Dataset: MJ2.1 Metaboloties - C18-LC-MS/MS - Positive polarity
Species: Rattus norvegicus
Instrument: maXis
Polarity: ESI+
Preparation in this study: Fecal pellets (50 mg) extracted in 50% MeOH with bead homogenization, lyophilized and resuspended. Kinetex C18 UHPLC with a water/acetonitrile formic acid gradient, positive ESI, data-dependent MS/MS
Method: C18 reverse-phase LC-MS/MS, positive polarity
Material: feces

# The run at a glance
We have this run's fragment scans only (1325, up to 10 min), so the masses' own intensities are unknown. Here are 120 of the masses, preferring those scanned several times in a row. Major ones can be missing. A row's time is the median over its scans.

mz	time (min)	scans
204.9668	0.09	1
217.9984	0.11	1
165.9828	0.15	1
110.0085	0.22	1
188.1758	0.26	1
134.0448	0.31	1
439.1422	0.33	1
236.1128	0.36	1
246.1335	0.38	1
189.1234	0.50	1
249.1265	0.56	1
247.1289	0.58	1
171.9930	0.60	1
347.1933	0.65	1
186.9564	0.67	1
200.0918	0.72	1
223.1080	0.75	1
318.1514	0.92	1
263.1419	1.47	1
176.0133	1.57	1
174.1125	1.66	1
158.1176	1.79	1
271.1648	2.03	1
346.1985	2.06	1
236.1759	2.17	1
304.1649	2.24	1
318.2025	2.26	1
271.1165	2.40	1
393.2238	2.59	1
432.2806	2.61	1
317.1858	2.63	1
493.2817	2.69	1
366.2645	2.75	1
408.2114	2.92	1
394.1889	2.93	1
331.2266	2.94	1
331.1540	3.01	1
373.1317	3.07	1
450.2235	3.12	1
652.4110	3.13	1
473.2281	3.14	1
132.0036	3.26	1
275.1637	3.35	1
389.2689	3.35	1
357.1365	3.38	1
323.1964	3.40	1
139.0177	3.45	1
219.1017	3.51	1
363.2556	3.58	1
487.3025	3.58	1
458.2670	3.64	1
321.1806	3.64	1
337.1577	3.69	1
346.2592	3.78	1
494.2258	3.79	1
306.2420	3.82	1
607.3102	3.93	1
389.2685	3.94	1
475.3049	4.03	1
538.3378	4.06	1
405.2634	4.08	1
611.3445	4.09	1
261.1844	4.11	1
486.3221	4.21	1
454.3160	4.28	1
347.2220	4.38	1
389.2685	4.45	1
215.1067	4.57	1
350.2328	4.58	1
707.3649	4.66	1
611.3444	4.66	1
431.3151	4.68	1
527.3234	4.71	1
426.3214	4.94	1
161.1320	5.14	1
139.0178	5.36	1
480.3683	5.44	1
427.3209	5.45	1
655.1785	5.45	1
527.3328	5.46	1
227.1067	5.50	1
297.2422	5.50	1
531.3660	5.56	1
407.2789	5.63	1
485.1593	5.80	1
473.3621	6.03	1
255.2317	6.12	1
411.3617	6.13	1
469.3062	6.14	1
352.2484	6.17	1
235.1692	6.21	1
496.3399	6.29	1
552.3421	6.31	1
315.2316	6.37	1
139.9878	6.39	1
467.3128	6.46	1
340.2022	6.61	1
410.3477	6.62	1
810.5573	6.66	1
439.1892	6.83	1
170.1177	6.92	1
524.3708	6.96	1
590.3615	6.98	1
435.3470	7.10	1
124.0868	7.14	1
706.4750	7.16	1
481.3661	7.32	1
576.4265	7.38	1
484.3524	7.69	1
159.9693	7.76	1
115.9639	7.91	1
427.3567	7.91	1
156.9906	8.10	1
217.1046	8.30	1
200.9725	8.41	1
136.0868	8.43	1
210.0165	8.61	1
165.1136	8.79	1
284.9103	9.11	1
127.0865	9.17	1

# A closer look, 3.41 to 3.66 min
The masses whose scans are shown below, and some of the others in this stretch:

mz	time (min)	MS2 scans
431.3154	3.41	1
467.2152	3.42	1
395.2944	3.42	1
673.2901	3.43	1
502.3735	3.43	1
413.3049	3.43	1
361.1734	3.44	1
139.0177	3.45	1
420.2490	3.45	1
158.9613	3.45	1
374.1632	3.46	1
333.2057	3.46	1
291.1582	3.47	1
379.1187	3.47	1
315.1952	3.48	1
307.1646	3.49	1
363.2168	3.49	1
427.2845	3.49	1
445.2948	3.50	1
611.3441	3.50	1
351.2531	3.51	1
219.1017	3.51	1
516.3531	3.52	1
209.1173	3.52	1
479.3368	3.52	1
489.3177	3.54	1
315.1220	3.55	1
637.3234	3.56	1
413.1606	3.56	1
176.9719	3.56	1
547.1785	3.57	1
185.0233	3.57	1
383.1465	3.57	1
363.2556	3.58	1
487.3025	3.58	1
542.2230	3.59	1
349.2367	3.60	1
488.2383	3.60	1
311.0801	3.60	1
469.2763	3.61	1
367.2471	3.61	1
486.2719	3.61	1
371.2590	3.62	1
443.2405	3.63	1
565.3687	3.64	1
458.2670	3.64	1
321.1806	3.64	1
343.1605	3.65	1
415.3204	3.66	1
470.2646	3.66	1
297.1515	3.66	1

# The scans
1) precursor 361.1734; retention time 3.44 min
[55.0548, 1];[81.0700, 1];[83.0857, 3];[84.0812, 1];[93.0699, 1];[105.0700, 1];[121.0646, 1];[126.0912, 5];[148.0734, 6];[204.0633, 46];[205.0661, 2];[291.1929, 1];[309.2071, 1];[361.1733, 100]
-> Tentative composition C14H25N4O7+. The call may need more than this one scan.
Assigned peaks: 83.0857 C6H11+; 126.0912 C7H12NO+; 361.1733 C14H25N4O7+ precursor

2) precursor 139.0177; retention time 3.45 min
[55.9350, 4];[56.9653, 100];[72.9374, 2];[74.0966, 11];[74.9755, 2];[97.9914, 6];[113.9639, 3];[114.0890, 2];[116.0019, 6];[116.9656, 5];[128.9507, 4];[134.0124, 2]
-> Reads as inorganic or metal-containing ion.

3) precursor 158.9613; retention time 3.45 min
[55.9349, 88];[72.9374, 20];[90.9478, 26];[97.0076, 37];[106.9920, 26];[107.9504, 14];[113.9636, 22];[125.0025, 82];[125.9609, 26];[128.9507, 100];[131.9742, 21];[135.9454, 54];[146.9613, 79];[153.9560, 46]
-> Reads as salt cluster ion.

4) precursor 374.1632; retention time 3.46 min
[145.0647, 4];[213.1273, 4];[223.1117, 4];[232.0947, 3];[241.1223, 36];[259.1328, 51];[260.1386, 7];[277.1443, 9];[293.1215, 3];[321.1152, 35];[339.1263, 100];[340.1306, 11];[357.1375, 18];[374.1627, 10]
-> Likely formula C17H24O6S ([M+NH4]+, ion C17H28NO6S+).
Assigned peaks: 145.0647 C10H9O+; 241.1223 C16H17O2+; 259.1328 C16H19O3+; 277.1443 C16H21O4+; 321.1152 C17H21O4S+ (loss of 2 H2O + NH3); 339.1263 C17H23O5S+ (loss of H2O + NH3); 357.1375 C17H25O6S+ (loss of NH3); 374.1627 C17H28NO6S+ precursor

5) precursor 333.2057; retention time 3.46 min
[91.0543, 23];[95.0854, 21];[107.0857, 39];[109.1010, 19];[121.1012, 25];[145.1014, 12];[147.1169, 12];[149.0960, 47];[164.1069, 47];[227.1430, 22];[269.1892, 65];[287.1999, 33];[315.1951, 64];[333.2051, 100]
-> Mass differences fit H2O to 315.1951, CH2O2 to 287.1999, CH2O2 + H2O to 269.1892. By mass alone: 149.0960 C10H13O+, 147.1169 C11H15+, 145.1014 C11H13+, 121.1012 C9H13+, 109.1010 C8H13+, 107.0857 C8H11+, 95.0854 C7H11+, 91.0543 C7H7+. Commonly read as 91.0543 (benzyl or tropylium), though other structures fit. No formula scored well. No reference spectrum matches.

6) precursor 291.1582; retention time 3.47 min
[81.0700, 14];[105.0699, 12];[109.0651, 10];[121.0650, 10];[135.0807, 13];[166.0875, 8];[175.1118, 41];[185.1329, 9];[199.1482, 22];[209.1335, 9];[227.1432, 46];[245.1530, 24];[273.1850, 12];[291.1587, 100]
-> Tentative composition C17H23O4+.
Assigned peaks: 81.0700 C6H9+; 105.0699 C8H9+; 109.0651 C7H9O+; 121.0650 C8H9O+; 135.0807 C9H11O+; 175.1118 C12H15O+; 185.1329 C14H17+; 199.1482 C15H19+ (loss of C2H4O4); 209.1335 C16H17+; 227.1432 C16H19O+ (loss of CH2O2 + H2O); 245.1530 C16H21O2+ (loss of CH2O2); 291.1587 C17H23O4+ precursor

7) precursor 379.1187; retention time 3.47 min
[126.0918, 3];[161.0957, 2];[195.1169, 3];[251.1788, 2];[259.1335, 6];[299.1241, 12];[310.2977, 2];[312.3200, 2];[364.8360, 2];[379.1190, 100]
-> Appears at about the same time as scan 4, and the two masses fit one molecule, C17H24O6S, as [M+NH4]+ there and [M+Na]+ here. So this ion is probably C17H24NaO6S+.

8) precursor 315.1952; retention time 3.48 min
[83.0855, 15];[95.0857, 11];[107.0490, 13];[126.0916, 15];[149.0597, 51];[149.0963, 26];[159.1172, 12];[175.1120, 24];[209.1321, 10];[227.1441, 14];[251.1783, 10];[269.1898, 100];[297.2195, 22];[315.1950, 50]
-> Composition C20H27O3+; not identified further.
Assigned peaks: 83.0855 C6H11+; 95.0857 C7H11+; 107.0490 C7H7O+; 149.0597 C9H9O2+; 149.0963 C10H13O+; 159.1172 C12H15+; 175.1120 C12H15O+; 209.1321 C16H17+; 227.1441 C16H19O+ (loss of C4H8O2); 269.1898 C19H25O+ (loss of CH2O2); 315.1950 C20H27O3+ precursor

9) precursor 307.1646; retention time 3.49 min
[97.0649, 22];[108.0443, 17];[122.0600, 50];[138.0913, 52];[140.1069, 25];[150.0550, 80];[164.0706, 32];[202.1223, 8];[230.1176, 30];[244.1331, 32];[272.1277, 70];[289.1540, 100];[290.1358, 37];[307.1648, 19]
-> Composition C16H23N2O4+; not identified further.
Assigned peaks: 97.0649 C6H9O+; 108.0443 C6H6NO+; 122.0600 C7H8NO+; 138.0913 C8H12NO+; 140.1069 C8H14NO+; 150.0550 C8H8NO2+; 164.0706 C9H10NO2+; 202.1223 C13H16NO+; 230.1176 C14H16NO2+ (loss of C2H7NO2); 244.1331 C15H18NO2+ (loss of CH5NO2); 272.1277 C16H18NO3+ (loss of H2O + NH3); 289.1540 C16H21N2O3+ (loss of H2O); 307.1648 C16H23N2O4+ precursor

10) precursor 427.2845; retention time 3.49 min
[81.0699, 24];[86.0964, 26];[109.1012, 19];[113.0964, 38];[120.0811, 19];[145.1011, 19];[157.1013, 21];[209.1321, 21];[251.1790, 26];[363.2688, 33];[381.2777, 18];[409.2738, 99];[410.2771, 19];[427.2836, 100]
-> Formula only (level 4): ion C27H39O4+; adduct uncertain.
Assigned peaks: 81.0699 C6H9+; 109.1012 C8H13+; 113.0964 C7H13O+; 145.1011 C11H13+; 157.1013 C12H13+; 209.1321 C16H17+; 251.1790 C19H23+; 363.2688 C26H35O+ (loss of CH2O2 + H2O); 381.2777 C26H37O2+ (loss of CH2O2); 409.2738 C27H37O3+ (loss of H2O); 427.2836 C27H39O4+ precursor

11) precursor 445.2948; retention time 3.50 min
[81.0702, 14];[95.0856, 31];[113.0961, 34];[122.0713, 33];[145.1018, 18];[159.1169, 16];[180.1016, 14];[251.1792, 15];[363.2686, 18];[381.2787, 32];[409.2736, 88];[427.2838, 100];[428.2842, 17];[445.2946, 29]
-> Composition C27H41O5+; not identified further.
Assigned peaks: 81.0702 C6H9+; 95.0856 C7H11+; 113.0961 C7H13O+; 145.1018 C11H13+; 159.1169 C12H15+; 251.1792 C19H23+; 363.2686 C26H35O+; 381.2787 C26H37O2+ (loss of CH2O2 + H2O); 409.2736 C27H37O3+ (loss of 2 H2O); 427.2838 C27H39O4+ (loss of H2O); 445.2946 C27H41O5+ precursor

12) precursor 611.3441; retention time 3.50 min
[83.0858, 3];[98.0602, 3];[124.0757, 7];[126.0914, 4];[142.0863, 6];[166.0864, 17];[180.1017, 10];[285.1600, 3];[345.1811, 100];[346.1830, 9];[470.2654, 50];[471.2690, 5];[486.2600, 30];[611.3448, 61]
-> Likely formula C33H46N4O7 ([M+H]+, ion C33H47N4O7+). Class: Tetrapyrroles and derivatives.
Assigned peaks: 124.0757 C7H10NO+; 142.0863 C7H12NO2+; 166.0864 C9H12NO2+; 180.1017 C10H14NO2+; 345.1811 C19H25N2O4+; 470.2654 C26H36N3O5+; 486.2600 C26H36N3O6+; 611.3448 C33H47N4O7+ precursor
Chance of each structure for C33H46N4O7 [M+H]+: CCC1C(C=C2NC(Cc3[nH]c(CC4NC(=O)C(C(C)O)=C4C)c(C)c3CCC(=O)O)=C(CCC(=O)O)C2C)NC(=O)C1C: 0.09; CCC1C(CC2=NC(Cc3[nH]c(CC4NC(=O)C(CCO)=C4C)c(C)c3CCC(=O)O)C(CCC(=O)O)=C2C)NC(=O)C1C (in silico): 0.07; CCC1=C(C)C(Cc2[nH]c(Cc3[nH]c(CC4NC(=O)C(C)C4CCO)c(C)c3CCC(=O)O)c(CCC(=O)O)c2C)NC1=O (in silico): 0.04; other: 0.80

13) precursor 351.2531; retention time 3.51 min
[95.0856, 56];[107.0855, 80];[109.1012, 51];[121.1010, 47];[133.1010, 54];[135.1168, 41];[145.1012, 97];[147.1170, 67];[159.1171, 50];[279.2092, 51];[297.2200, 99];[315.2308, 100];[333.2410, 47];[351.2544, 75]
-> Likely formula C21H34O4 ([M+H]+, ion C21H35O4+). Class: Steroids and steroid derivatives.
Assigned peaks: 95.0856 C7H11+; 107.0855 C8H11+; 109.1012 C8H13+; 121.1010 C9H13+; 133.1010 C10H13+; 135.1168 C10H15+; 145.1012 C11H13+; 147.1170 C11H15+; 159.1171 C12H15+; 315.2308 C21H31O2+ (loss of 2 H2O); 351.2544 C21H35O4+ precursor
Chance of each structure for C21H34O4 [M+H]+: 3alpha,20alpha,21-Trihydroxy-5beta-pregnane-11-one, CC12CC(=O)C3C(CCC4CC(O)CCC43C)C1CCC2C(O)CO: 0.30; Pregnanetriolone, CC(O)C1(O)CCC2C3CCC4CC(O)CCC4(C)C3C(=O)CC21C: 0.07; other: 0.63

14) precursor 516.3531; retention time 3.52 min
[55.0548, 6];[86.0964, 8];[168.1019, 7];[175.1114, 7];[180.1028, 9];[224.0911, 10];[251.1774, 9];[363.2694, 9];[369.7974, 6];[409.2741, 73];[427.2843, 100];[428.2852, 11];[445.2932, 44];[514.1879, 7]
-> Tentative composition C27H50NO8+.
Assigned peaks: 55.0548 C4H7+; 168.1019 C9H14NO2+; 175.1114 C12H15O+; 180.1028 C10H14NO2+; 224.0911 C11H14NO4+; 427.2843 C27H39O4+; 445.2932 C27H41O5+

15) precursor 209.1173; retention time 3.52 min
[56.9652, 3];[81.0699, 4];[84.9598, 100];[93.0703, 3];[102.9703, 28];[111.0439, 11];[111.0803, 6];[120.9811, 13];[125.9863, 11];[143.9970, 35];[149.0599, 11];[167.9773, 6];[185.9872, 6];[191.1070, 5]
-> Probably not a sample metabolite as such: calcium adduct ion, CaC6H21N2O3+.

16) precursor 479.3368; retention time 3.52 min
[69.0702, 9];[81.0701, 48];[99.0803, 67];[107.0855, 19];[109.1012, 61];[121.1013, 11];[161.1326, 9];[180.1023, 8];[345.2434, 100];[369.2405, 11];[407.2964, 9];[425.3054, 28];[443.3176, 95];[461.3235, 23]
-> Composition C28H47O6+; not identified further. Class: Steroids and steroid derivatives.
Assigned peaks: 69.0702 C5H9+; 81.0701 C6H9+; 99.0803 C6H11O+; 107.0855 C8H11+; 109.1012 C8H13+; 121.1013 C9H13+; 161.1326 C12H17+; 345.2434 C22H33O3+; 407.2964 C28H39O2+; 425.3054 C28H41O3+ (loss of 3 H2O); 443.3176 C28H43O4+ (loss of 2 H2O)

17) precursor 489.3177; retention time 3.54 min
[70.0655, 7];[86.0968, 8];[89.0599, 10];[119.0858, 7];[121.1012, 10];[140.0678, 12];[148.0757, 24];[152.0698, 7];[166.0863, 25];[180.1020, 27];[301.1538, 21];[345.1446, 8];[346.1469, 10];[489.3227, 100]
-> By mass alone: 121.1012 C9H13+, 119.0858 C9H11+, 89.0599 C4H9O2+, 86.0968 C5H12N+, 70.0655 C4H8N+. Commonly read as 89.0599 (polyethylene glycol unit), 86.0968 (leucine or isoleucine immonium), 70.0655 (proline immonium), though other structures fit. No formula scored well. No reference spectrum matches.

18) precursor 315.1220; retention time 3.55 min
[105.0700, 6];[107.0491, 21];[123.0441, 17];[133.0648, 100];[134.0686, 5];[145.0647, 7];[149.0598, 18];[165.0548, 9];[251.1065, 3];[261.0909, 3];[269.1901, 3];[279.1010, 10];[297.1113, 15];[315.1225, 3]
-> Likely formula C18H18O5 ([M+H]+, ion C18H19O5+). Class: Furanoid lignans.
Assigned peaks: 105.0700 C8H9+; 107.0491 C7H7O+; 123.0441 C7H7O2+; 133.0648 C9H9O+; 145.0647 C10H9O+; 149.0598 C9H9O2+; 165.0548 C9H9O3+; 279.1010 C18H15O3+ (loss of 2 H2O); 297.1113 C18H17O4+ (loss of H2O); 315.1225 C18H19O5+ precursor
Chance of each structure for C18H18O5 [M+H]+: 5-Hydroxyenterolactone, O=C1OCC(Cc2cccc(O)c2)C1Cc1cc(O)cc(O)c1: 0.26; 4'-Hydroxyenterolactone, O=C1OCC(Cc2ccc(O)c(O)c2)C1Cc1cccc(O)c1: 0.10; 4-Hydroxyenterolactone, O=C1OCC(Cc2cccc(O)c2)C1Cc1ccc(O)c(O)c1: 0.08; 6'-Hydroxyenterolactone, O=C1OCC(Cc2cc(O)ccc2O)C1Cc1cccc(O)c1: 0.04; 6-Hydroxyenterolactone, O=C1OCC(Cc2cccc(O)c2)C1Cc1cc(O)ccc1O: 0.04; other: 0.48

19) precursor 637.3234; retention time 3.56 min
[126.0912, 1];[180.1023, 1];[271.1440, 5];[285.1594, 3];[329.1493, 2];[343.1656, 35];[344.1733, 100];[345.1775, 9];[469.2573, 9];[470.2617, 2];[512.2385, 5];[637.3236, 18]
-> Tentative composition C34H45N4O8+. This ion alone may not settle the call.
Assigned peaks: 271.1440 C16H19N2O2+; 343.1656 C19H23N2O4+; 344.1733 C19H24N2O4+•; 512.2385 C27H34N3O7+; 637.3236 C34H45N4O8+ precursor

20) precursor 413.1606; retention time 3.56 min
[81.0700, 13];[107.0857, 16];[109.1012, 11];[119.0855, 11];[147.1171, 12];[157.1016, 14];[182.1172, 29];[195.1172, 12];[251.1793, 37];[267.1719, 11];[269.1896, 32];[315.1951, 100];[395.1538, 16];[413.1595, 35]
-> By mass alone: 157.1016 C12H13+, 147.1171 C11H15+, 119.0855 C9H11+, 109.1012 C8H13+, 107.0857 C8H11+, 81.0700 C6H9+. No formula scored well. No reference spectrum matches.

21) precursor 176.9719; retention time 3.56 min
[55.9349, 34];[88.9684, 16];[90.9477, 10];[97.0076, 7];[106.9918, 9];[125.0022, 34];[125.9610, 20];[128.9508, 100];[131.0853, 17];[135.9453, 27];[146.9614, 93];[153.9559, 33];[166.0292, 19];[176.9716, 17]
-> Reads as inorganic or metal-containing ion.

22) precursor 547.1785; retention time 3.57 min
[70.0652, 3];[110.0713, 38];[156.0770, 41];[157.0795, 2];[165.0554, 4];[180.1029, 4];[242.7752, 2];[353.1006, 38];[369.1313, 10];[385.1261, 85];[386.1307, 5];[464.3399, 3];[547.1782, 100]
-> Tentative composition C25H32NaO12+.
Assigned peaks: 165.0554 C9H9O3+; 353.1006 C18H18NaO6+; 369.1313 C19H22NaO6+; 385.1261 C19H22NaO7+; 547.1782 C25H32NaO12+ precursor

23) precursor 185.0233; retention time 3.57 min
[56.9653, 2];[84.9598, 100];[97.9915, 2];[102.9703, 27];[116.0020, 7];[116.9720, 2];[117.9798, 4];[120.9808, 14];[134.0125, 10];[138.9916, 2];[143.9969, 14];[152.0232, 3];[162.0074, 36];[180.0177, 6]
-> Probably not a sample metabolite as such: calcium adduct ion, CaC5H9N2O3+.

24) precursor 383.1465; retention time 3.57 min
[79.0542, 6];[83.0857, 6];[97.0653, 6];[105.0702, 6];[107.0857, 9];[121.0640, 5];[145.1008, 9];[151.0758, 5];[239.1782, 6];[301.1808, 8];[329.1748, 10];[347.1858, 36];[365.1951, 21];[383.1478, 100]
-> Likely formula C20H24O6 ([M+Na]+, ion C20H24NaO6+).

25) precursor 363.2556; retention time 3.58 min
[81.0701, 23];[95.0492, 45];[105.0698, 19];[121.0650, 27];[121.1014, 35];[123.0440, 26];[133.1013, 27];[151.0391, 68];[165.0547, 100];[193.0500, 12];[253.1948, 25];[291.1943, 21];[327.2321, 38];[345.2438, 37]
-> By mass alone: 133.1013 C10H13+, 123.0440 C7H7O2+, 121.1014 C9H13+, 121.0650 C8H9O+, 105.0698 C8H9+, 95.0492 C6H7O+, 81.0701 C6H9+. Tentative formulas, best first: C19H39O4S+, score 0.15. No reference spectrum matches.

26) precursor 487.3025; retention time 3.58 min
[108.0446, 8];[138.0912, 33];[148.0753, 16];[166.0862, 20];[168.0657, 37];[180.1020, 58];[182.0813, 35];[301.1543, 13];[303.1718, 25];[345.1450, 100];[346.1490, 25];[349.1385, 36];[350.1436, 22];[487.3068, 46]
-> Tentative composition C25H39N6O4+. A better scan would help confirm this.
Assigned peaks: 108.0446 C6H6NO+; 138.0912 C8H12NO+; 148.0753 C9H10NO+; 166.0862 C9H12NO2+; 168.0657 C8H10NO3+; 180.1020 C10H14NO2+; 182.0813 C9H12NO3+; 301.1543 C17H21N2O3+; 303.1718 C17H23N2O3+; 487.3068 C25H39N6O4+ precursor

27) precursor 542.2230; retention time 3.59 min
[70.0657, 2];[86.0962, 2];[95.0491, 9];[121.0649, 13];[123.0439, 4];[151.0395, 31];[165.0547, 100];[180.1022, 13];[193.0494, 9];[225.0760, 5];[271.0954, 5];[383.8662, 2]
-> Tentatively Ligstroside, CC=C1C(OC2OC(CO)C(O)C(O)C2O)OC=C(C(=O)OC)C1CC(=O)OCCc1ccc(O)cc1 or a related isomer (C25H32O12, [M+NH4]+). Class: Prenol lipids.
Assigned peaks: 95.0491 C6H7O+; 121.0649 C8H9O+; 123.0439 C7H7O2+; 151.0395 C8H7O3+; 165.0547 C9H9O3+; 180.1022 C10H14NO2+; 193.0494 C10H9O4+; 225.0760 C11H13O5+; 271.0954 C16H15O4+
Chance of each structure for C25H32O12 [M+NH4]+: Ligstroside, CC=C1C(OC2OC(CO)C(O)C(O)C2O)OC=C(C(=O)OC)C1CC(=O)OCCc1ccc(O)cc1: 0.24; CC=C1C(OC2OC(CO)C(O)C(O)C2O)OC=C(C(=O)OC)C1CC(=O)Oc1ccc(CCO)cc1: 0.09; other: 0.67

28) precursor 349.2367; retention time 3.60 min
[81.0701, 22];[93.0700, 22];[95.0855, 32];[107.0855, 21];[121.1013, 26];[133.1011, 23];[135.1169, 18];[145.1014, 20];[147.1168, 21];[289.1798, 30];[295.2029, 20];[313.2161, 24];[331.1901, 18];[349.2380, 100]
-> Composition C21H33O4+; not identified further.
Assigned peaks: 81.0701 C6H9+; 93.0700 C7H9+; 95.0855 C7H11+; 107.0855 C8H11+; 121.1013 C9H13+; 133.1011 C10H13+; 135.1169 C10H15+; 145.1014 C11H13+; 147.1168 C11H15+; 289.1798 C18H25O3+ (loss of C3H8O); 313.2161 C21H29O2+ (loss of 2 H2O); 349.2380 C21H33O4+ precursor

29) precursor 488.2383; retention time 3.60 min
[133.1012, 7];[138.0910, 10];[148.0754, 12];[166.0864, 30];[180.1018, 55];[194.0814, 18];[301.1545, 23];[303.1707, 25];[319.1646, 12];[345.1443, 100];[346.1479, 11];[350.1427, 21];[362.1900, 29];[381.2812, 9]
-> Tentative composition C25H34N3O7+. A better scan would help confirm this.
Assigned peaks: 133.1012 C10H13+; 138.0910 C8H12NO+; 148.0754 C9H10NO+; 166.0864 C9H12NO2+; 180.1018 C10H14NO2+; 194.0814 C10H12NO3+; 301.1545 C17H21N2O3+; 303.1707 C17H23N2O3+; 319.1646 C17H23N2O4+; 345.1443 C18H21N2O5+

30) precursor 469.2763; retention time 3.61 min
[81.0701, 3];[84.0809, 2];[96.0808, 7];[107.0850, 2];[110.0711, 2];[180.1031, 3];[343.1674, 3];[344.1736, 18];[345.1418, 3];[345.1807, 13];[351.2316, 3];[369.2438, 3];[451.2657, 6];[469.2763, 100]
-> Mass differences fit H2O to 451.2657. By mass alone: 110.0711 C5H8N3+, 107.0850 C8H11+, 96.0808 C6H10N+, 84.0809 C5H10N+, 81.0701 C6H9+. Tentative formulas, best first: C21H37N6O6+, score 0.11. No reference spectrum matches.

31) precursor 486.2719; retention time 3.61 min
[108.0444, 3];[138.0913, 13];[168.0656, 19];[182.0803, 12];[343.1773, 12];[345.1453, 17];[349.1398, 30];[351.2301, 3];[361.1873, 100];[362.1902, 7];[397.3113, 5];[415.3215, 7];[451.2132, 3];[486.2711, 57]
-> By mass alone: 168.0656 C8H10NO3+, 138.0913 C8H12NO+. No formula scored well. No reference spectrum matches.

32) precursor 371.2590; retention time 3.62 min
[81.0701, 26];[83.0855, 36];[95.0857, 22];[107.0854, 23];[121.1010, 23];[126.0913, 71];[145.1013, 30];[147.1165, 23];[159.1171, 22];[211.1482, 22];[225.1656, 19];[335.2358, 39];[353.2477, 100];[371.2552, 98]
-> Mass differences fit H2O to 353.2477. By mass alone: 159.1171 C12H15+, 147.1165 C11H15+, 145.1013 C11H13+, 126.0913 C7H12NO+, 121.1010 C9H13+, 107.0854 C8H11+, 95.0857 C7H11+, 83.0855 C6H11+, 81.0701 C6H9+. No formula scored well. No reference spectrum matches.

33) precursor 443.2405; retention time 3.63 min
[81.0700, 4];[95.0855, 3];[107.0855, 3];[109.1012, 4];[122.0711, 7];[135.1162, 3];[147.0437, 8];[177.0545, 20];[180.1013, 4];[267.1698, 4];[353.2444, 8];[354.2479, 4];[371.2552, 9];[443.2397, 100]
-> Likely formula C24H36O6 ([M+Na]+, ion C24H36NaO6+). A better scan would help confirm this.
Assigned peaks: 81.0700 C6H9+; 95.0855 C7H11+; 107.0855 C8H11+; 109.1012 C8H13+; 135.1162 C10H15+; 147.0437 C9H7O2+; 177.0545 C10H9O3+; 353.2444 C22H34NaO2+ (loss of C2H2O4); 371.2552 C22H36NaO3+ (loss of C2O3); 443.2397 C24H36NaO6+ precursor

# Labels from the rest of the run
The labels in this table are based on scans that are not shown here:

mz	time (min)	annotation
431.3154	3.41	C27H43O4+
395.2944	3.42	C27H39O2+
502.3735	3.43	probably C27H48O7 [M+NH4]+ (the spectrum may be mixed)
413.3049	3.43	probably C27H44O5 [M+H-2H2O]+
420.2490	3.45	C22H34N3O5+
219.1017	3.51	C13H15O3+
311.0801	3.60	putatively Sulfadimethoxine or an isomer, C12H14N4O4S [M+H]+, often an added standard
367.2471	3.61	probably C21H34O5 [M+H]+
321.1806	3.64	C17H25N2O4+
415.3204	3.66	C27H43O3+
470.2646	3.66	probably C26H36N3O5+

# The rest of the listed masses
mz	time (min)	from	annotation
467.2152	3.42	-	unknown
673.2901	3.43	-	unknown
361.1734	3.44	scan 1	tentatively C14H25N4O7+
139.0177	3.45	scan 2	probably an inorganic or metal-containing ion
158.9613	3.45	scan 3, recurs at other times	probably a salt cluster ion (perhaps background, or a peak's tail)
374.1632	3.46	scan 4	probably C17H24O6S [M+NH4]+
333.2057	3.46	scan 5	unknown
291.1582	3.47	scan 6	tentatively C17H23O4+
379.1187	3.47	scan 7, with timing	probably [M+Na]+ of the molecule that gives 374.1632 (C17H24O6S)
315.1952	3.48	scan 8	C20H27O3+
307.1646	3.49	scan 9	C16H23N2O4+
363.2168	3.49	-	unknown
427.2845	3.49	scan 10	C27H39O4+
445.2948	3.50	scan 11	C27H41O5+
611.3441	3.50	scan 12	probably C33H46N4O7 [M+H]+
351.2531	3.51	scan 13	probably C21H34O4 [M+H]+
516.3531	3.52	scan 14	tentatively C27H50NO8+
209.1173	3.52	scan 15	probably a calcium adduct ion
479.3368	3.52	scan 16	C28H47O6+
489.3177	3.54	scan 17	unknown
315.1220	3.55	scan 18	probably C18H18O5 [M+H]+
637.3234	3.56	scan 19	tentatively C34H45N4O8+
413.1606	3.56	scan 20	unknown
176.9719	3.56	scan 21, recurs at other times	probably an inorganic or metal-containing ion (perhaps background, or a peak's tail)
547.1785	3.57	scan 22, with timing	probably [M+Na]+ of the molecule that gives 542.2230 (tentatively Ligstroside or an isomer)
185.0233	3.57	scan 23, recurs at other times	probably a calcium adduct ion (perhaps background, or a peak's tail)
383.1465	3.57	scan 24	probably C20H24O6 [M+Na]+
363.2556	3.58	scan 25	unknown
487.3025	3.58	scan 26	tentatively C25H39N6O4+
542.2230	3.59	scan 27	tentatively Ligstroside or an isomer, C25H32O12 [M+NH4]+
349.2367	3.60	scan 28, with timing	probably [M+H-H2O]+ of the molecule that gives 367.2471 (C21H34O5)
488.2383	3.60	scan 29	tentatively C25H34N3O7+
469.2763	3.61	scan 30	unknown
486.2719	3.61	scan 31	unknown
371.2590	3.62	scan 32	unknown
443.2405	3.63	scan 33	probably C24H36O6 [M+Na]+
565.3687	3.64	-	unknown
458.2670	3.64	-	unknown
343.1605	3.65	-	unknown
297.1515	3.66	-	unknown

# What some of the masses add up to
- At 3.46 min, 2 masses probably come from one molecule, C17H24O6S: 374.1632 [M+NH4]+ and 379.1187 [M+Na]+.
- At 3.59 min, 2 masses probably come from one molecule, tentatively Ligstroside or an isomer (C25H32O12): 542.2230 [M+NH4]+ and 547.1785 [M+Na]+.
- At 3.61 min, 2 masses probably come from one molecule, C21H34O5: 367.2471 [M+H]+ and 349.2367 [M+H-H2O]+.